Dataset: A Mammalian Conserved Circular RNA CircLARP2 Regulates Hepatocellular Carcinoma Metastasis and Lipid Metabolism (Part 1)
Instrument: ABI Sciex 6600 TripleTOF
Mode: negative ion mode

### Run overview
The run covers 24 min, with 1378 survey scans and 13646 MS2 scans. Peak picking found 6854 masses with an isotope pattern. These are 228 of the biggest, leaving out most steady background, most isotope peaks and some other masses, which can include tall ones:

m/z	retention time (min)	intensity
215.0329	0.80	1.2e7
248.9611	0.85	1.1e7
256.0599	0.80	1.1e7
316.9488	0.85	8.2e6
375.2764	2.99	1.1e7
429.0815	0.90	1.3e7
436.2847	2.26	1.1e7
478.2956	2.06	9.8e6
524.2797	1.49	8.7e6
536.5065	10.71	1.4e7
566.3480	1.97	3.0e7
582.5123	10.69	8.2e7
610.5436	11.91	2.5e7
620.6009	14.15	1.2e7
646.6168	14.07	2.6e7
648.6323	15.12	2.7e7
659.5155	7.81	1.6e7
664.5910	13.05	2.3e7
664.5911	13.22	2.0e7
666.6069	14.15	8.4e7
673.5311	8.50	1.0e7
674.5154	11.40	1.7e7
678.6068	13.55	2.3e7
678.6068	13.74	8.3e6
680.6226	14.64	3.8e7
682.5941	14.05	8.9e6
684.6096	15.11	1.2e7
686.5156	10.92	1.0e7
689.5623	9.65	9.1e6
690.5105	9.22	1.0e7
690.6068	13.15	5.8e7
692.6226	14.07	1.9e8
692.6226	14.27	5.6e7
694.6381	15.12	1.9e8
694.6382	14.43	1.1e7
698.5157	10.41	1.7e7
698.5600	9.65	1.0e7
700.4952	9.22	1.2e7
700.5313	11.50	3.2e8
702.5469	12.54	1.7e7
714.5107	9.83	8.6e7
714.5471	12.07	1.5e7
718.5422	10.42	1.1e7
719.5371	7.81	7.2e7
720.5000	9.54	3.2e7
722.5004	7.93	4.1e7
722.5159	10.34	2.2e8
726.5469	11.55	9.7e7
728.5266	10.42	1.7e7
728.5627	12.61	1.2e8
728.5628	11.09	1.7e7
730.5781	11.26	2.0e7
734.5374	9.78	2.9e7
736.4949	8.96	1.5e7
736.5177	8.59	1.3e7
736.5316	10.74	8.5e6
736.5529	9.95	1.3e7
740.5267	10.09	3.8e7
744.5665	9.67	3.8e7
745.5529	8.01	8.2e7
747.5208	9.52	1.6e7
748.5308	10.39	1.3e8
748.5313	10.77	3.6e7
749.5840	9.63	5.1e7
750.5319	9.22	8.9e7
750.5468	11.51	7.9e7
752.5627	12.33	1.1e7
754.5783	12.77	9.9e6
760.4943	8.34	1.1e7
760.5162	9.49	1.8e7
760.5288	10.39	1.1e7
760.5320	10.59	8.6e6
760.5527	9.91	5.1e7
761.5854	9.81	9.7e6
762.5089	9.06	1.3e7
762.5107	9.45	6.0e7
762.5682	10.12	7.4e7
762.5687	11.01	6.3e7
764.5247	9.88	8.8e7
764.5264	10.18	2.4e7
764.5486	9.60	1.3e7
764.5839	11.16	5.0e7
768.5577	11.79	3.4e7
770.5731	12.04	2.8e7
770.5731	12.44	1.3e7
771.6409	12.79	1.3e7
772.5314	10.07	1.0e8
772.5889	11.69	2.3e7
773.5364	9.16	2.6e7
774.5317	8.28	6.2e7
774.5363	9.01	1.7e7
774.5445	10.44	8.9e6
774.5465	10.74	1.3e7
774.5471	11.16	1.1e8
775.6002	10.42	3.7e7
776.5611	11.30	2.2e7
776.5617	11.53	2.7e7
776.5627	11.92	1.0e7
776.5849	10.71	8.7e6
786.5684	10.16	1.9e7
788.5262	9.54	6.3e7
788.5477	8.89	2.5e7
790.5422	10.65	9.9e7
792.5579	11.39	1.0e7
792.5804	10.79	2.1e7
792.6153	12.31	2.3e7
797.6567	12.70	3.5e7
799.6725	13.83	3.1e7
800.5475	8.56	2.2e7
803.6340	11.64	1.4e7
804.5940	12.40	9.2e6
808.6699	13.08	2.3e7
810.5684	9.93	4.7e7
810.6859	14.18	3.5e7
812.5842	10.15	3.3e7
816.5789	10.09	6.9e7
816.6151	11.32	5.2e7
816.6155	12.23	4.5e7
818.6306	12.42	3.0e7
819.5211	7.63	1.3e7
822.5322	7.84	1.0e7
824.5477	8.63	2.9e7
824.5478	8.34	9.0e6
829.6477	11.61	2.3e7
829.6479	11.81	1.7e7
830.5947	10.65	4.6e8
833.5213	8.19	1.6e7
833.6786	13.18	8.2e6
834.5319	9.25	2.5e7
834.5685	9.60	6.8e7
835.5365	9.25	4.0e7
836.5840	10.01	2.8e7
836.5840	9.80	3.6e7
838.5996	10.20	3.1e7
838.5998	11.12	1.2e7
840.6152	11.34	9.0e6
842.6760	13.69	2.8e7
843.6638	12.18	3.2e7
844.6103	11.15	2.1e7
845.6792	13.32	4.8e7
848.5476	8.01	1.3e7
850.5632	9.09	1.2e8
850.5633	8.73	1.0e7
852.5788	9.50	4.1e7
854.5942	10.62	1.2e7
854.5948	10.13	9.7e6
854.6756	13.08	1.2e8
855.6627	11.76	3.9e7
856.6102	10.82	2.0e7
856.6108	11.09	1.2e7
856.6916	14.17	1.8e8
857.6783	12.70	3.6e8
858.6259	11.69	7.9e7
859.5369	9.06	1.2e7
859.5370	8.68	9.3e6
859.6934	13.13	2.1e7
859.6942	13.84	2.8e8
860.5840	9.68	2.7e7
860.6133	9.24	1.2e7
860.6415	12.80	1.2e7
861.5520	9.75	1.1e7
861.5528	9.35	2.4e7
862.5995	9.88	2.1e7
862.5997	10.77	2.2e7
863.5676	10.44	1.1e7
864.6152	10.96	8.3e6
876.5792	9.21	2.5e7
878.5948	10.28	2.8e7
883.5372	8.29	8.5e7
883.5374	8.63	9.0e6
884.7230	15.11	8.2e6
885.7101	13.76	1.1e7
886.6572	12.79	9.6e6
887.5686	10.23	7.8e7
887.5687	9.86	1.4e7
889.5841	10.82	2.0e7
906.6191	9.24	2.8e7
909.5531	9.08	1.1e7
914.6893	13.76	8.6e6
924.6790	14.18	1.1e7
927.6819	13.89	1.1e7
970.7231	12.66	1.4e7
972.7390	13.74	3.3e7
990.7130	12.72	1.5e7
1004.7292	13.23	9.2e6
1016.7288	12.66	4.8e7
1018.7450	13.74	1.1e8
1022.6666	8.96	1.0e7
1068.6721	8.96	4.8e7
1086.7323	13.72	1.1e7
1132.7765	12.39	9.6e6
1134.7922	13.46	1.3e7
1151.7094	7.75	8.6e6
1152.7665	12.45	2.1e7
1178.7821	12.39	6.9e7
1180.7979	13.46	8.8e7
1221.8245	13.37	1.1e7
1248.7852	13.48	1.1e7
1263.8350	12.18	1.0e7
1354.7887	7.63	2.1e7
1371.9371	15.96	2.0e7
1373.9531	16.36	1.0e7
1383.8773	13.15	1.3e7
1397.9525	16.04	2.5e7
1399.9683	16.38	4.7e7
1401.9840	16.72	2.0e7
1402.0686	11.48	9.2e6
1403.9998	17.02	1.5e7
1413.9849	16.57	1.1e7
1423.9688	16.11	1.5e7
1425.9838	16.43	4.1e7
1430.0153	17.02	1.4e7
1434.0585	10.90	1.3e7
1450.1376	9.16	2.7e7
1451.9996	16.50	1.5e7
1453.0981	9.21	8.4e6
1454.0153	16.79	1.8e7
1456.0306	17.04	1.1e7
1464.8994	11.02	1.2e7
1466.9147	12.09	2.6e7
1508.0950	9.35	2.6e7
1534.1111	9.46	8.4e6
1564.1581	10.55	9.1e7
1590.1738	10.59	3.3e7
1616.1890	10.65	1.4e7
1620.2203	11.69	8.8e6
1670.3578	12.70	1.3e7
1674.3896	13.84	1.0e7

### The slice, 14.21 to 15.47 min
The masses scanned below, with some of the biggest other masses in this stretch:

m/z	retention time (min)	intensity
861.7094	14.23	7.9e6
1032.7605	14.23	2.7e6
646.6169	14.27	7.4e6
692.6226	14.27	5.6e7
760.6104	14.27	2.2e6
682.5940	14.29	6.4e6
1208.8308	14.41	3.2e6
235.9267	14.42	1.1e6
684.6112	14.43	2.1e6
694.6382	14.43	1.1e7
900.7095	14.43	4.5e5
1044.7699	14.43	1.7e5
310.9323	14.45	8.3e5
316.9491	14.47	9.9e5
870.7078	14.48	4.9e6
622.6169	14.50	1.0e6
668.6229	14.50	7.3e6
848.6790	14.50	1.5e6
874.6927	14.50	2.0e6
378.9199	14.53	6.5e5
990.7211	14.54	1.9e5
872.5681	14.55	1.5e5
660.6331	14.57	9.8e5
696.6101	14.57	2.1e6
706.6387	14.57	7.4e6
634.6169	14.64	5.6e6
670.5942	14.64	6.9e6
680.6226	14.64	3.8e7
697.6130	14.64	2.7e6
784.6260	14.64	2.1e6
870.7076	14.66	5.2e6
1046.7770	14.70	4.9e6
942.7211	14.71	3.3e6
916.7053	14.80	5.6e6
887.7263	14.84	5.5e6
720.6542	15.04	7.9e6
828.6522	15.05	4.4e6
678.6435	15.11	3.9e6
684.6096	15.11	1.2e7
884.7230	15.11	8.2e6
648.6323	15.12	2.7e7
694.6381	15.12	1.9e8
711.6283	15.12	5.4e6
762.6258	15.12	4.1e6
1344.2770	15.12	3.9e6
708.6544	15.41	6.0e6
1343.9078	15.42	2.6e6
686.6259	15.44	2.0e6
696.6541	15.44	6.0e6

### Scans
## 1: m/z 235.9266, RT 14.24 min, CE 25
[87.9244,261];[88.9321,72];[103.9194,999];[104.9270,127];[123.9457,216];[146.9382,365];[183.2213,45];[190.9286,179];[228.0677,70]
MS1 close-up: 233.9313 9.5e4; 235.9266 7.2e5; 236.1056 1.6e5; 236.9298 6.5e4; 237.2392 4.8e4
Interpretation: Likely inorganic or metal-containing ion. (p = 0.80)

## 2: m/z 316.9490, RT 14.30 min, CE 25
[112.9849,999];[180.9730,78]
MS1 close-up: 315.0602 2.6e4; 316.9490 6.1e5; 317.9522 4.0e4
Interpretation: Likely inorganic or metal-containing ion. (p = 0.80)

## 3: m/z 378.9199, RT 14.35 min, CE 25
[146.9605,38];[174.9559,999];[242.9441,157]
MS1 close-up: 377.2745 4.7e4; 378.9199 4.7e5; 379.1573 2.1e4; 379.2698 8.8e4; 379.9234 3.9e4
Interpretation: Likely inorganic or metal-containing ion. (p = 0.80)

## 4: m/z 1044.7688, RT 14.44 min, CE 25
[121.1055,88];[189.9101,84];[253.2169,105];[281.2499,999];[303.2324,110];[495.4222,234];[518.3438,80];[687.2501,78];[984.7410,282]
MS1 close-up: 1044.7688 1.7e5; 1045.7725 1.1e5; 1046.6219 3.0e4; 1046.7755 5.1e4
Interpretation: Best ion formula, uncertain: C61H107NO10P-. (p = 0.82).
Peaks:
- m/z 281.2499 C18H33O2-
- m/z 495.4222 C34H55O2-
- m/z 518.3438 C37H44NO-

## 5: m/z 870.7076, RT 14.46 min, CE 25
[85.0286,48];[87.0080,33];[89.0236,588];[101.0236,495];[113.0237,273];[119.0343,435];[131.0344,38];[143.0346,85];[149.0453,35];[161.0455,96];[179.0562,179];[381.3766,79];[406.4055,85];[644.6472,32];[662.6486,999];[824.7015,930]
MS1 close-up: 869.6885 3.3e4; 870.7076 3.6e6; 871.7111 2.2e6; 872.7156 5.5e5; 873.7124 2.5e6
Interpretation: The ion is C50H96NO10-. (p = 0.99). Class: Sphingolipids.
Peaks:
- m/z 143.0346 C6H7O4-
- m/z 161.0455 C6H9O5-
- m/z 179.0562 C6H11O6-
- m/z 662.6486 C43H84NO3-
- m/z 824.7015 C49H94NO8- (loss of CH2O2)

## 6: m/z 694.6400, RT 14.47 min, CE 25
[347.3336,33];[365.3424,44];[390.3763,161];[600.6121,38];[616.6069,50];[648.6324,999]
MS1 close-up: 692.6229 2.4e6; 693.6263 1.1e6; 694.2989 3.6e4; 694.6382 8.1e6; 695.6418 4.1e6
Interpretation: The ion is C43H84NO5-. (p = 1.00). Class: Sphingolipids.
Peaks:
- m/z 390.3763 C26H48NO-
- m/z 616.6069 C41H78NO2- (loss of C2H6O3)
- m/z 648.6324 C42H82NO3- (loss of CH2O2)

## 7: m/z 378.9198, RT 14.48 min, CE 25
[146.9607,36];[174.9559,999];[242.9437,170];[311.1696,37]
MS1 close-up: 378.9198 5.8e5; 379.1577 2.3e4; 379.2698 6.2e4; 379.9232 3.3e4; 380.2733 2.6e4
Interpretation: Likely inorganic or metal-containing ion. (p = 0.80)

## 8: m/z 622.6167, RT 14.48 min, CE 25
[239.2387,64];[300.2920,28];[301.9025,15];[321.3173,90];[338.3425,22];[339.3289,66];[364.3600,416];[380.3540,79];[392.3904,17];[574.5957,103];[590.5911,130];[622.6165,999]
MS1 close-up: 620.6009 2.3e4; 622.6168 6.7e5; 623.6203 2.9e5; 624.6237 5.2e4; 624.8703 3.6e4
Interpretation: The ion is C40H80NO3-. (p = 1.00).
Peaks:
- m/z 239.2387 C16H31O-
- m/z 300.2920 C18H38NO2-
- m/z 321.3173 C22H41O-
- m/z 339.3289 C22H43O2-
- m/z 364.3600 C24H46NO-
- m/z 380.3540 C24H46NO2-
- m/z 392.3904 C26H50NO-
- m/z 574.5957 C39H76NO- (loss of CH4O2)
- m/z 590.5911 C39H76NO2- (loss of CH4O)
- m/z 622.6165 precursor

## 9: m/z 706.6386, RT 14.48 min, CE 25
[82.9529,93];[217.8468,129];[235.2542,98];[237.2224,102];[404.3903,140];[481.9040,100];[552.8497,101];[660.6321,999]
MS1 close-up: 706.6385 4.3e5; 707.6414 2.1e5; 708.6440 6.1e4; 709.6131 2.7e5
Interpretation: Best ion formula, uncertain: C44H84NO5-. (p = 0.72).
Peaks:
- m/z 237.2224 C16H29O-
- m/z 404.3903 C27H50NO-
- m/z 660.6321 C43H82NO3- (loss of CH2O2)

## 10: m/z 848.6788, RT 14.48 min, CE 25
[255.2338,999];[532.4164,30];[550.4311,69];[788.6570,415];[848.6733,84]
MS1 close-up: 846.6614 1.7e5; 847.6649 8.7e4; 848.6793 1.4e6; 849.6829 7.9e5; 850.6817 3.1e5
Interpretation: Likely formula C46H94NO7P ([M+HCOO]-, ion C47H95NO9P-). (p = 1.00). Class: Glycerophospholipids.
Peaks:
- m/z 255.2338 C16H31O2-
- m/z 788.6570 C45H91NO7P- (loss of C2H4O2)
- m/z 848.6733 precursor

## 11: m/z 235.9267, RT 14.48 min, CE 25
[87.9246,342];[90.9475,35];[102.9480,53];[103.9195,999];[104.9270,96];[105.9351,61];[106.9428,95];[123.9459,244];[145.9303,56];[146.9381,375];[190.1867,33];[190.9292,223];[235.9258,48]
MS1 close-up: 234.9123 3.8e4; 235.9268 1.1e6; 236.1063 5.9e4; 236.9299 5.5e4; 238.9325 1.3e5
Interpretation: Likely inorganic or metal-containing ion. (p = 0.80)

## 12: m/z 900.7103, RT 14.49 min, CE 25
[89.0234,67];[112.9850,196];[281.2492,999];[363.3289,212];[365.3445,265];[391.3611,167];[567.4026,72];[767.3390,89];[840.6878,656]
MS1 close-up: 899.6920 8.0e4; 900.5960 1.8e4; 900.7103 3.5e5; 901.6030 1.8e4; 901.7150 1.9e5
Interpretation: The ion is C51H99NO9P-. (p = 0.97). Class: Glycerophospholipids.
Peaks:
- m/z 281.2492 C18H33O2-
- m/z 363.3289 C24H43O2-
- m/z 365.3445 C24H45O2-
- m/z 840.6878 C49H95NO7P- (loss of C2H4O2)

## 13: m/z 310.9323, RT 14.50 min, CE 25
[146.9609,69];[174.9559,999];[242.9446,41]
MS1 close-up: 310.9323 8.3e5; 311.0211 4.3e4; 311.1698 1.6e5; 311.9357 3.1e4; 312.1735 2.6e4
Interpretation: Likely inorganic or metal-containing ion. (p = 0.80)

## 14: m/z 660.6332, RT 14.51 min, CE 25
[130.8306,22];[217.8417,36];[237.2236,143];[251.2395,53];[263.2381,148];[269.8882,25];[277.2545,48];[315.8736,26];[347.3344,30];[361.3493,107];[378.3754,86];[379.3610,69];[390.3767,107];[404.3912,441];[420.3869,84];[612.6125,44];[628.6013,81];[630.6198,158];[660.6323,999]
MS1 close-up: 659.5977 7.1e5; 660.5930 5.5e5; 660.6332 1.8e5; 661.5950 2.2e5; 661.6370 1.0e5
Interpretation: Elutes with scan 9, and together they fit one molecule, C43H83NO3, as [M+HCOO]- there and [M-H]- here. The ion is then C43H82NO3-.
Peaks:
- m/z 237.2236 C16H29O-
- m/z 251.2395 C17H31O-
- m/z 263.2381 C18H31O-
- m/z 277.2545 C19H33O-
- m/z 361.3493 C25H45O-
- m/z 378.3754 C25H48NO-
- m/z 404.3912 C27H50NO-
- m/z 420.3869 C27H50NO2-
- m/z 612.6125 C42H78NO- (loss of CH4O2)
- m/z 630.6198 C42H80NO2- (loss of CH2O)
- m/z 660.6323 precursor

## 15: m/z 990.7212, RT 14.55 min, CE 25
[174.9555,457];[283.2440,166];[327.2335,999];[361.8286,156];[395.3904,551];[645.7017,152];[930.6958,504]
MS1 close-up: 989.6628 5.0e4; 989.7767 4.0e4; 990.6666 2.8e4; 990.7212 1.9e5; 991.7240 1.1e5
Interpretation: [M+HCOO]- of PC 48:6, C56H100NO8P. (p = 0.92).
Peaks:
- m/z 283.2440 C21H31-
- m/z 327.2335 C22H31O2-
- m/z 395.3904 C26H51O2-

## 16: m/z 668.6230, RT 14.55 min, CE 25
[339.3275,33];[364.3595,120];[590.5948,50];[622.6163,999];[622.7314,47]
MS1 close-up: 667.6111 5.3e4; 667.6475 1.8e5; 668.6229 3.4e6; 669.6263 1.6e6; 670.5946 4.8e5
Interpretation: The ion is C41H82NO5-. (p = 1.00). Class: Sphingolipids.
Peaks:
- m/z 364.3595 C24H46NO-
- m/z 622.6163 C40H80NO3- (loss of CH2O2)

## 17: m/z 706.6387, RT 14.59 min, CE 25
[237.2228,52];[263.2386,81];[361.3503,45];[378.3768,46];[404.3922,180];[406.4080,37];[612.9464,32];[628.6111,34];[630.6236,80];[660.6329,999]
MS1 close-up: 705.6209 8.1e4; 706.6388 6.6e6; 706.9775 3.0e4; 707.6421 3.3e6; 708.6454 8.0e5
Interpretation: Appears at about the same time as scan 14, and the two masses fit one molecule, C43H83NO3, as [M-H]- there and [M+HCOO]- here. The ion is then C44H84NO5-.
Peaks:
- m/z 237.2228 C16H29O-
- m/z 263.2386 C18H31O-
- m/z 404.3922 C27H50NO-
- m/z 660.6329 C43H82NO3- (loss of CH2O2)

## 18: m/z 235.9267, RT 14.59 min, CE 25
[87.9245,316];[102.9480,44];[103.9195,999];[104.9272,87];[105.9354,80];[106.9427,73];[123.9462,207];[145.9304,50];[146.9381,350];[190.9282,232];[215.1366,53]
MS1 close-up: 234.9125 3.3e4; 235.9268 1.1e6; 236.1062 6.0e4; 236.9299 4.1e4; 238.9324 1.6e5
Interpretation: Likely inorganic or metal-containing ion. (p = 0.80)

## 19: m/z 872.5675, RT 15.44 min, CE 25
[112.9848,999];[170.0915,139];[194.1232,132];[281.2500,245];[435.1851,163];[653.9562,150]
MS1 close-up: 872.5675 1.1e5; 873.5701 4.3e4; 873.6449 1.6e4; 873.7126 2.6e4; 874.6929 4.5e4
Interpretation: Best ion formula, uncertain: C46H83NO12P-. This scan alone may not settle the call. Some main peaks are unassigned, so the spectrum may be mixed.

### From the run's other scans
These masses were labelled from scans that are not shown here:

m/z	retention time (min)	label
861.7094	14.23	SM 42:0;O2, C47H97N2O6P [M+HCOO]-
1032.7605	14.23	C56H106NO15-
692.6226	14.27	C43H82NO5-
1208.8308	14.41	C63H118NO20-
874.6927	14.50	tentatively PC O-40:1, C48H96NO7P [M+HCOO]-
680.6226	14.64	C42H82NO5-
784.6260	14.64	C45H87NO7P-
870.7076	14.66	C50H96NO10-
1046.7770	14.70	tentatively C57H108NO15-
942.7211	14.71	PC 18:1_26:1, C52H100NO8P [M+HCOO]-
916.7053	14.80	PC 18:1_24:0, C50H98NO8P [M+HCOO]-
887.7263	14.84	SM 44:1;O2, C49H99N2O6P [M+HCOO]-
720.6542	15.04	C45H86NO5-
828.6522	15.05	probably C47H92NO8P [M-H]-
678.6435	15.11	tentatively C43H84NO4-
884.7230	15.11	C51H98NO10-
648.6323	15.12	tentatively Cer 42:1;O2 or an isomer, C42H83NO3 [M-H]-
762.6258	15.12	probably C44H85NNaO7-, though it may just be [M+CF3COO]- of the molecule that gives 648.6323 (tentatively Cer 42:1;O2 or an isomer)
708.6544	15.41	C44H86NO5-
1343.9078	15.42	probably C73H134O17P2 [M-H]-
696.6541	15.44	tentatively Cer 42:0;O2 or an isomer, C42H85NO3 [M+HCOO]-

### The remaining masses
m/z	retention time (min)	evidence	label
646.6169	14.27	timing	probably [M-H]- of the molecule that gives 692.6226 (C42H81NO3)
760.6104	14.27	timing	probably [M+HCOO+HCOONa]- of the molecule that gives 692.6226 (C42H81NO3)
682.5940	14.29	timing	probably [M+Cl]- of the molecule that gives 692.6226 (C42H81NO3)
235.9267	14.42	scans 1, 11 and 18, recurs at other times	probably an inorganic or metal-containing ion (perhaps background, or a peak's tail)
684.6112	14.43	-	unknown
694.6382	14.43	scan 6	C43H84NO5-
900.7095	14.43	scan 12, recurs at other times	C51H99NO9P- (perhaps background, or a peak's tail)
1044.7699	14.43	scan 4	tentatively C61H107NO10P-
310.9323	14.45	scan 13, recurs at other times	probably an inorganic or metal-containing ion (perhaps background, or a peak's tail)
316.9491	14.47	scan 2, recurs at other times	probably an inorganic or metal-containing ion (perhaps background, or a peak's tail)
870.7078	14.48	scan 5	C50H96NO10-
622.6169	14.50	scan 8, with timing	C40H80NO3-, probably an in-source fragment of the molecule that gives 668.6229 (C41H82NO5-)
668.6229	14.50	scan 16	C41H82NO5-
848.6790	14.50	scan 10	probably C46H94NO7P [M+HCOO]-
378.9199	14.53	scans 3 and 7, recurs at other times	probably an inorganic or metal-containing ion (perhaps background, or a peak's tail)
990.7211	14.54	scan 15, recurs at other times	PC 48:6, C56H100NO8P [M+HCOO]- (perhaps background, or a peak's tail)
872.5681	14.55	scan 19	tentatively C46H83NO12P- (the spectrum may be mixed)
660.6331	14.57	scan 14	probably C43H83NO3 [M-H]-
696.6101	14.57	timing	probably [M+Cl]- of the molecule that gives 660.6331 (C43H83NO3)
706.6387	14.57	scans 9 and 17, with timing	probably [M+HCOO]- of the molecule that gives 660.6331 (C43H83NO3)
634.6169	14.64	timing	probably [M-H]- of the molecule that gives 680.6226 (C41H81NO3)
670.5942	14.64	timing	probably [M+Cl]- of the molecule that gives 680.6226 (C41H81NO3)
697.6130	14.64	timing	probably [M+NO3]- of the molecule that gives 680.6226 (C41H81NO3)
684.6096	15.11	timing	probably [M+Cl]- of the molecule that gives 648.6323 (tentatively Cer 42:1;O2 or an isomer)
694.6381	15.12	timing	probably [M+HCOO]- of the molecule that gives 648.6323 (tentatively Cer 42:1;O2 or an isomer)
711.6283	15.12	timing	probably [M+NO3]- of the molecule that gives 648.6323 (tentatively Cer 42:1;O2 or an isomer)
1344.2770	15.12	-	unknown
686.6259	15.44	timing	probably [M+Cl]- of the molecule that gives 696.6541 (tentatively Cer 42:0;O2 or an isomer)

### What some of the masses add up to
- At 14.27 min, 4 masses probably come from one molecule, C42H81NO3: 692.6226 [M+HCOO]-, 646.6169 [M-H]-, 682.5940 [M+Cl]- and 760.6104 [M+HCOO+HCOONa]-.
- At 14.57 min, 3 masses probably come from one molecule, C43H83NO3: 660.6331 [M-H]-, 706.6387 [M+HCOO]- and 696.6101 [M+Cl]-.
- At 14.64 min, 4 masses probably come from one molecule, C41H81NO3: 680.6226 [M+HCOO]-, 634.6169 [M-H]-, 670.5942 [M+Cl]- and 697.6130 [M+NO3]-.
- At 15.12 min, 4 masses probably come from one molecule, tentatively Cer 42:1;O2 or an isomer (C42H83NO3): 648.6323 [M-H]-, 694.6381 [M+HCOO]-, 684.6096 [M+Cl]- and 711.6283 [M+NO3]-.
- At 15.44 min, 2 masses probably come from one molecule, tentatively Cer 42:0;O2 or an isomer (C42H85NO3): 696.6541 [M+HCOO]- and 686.6259 [M+Cl]-.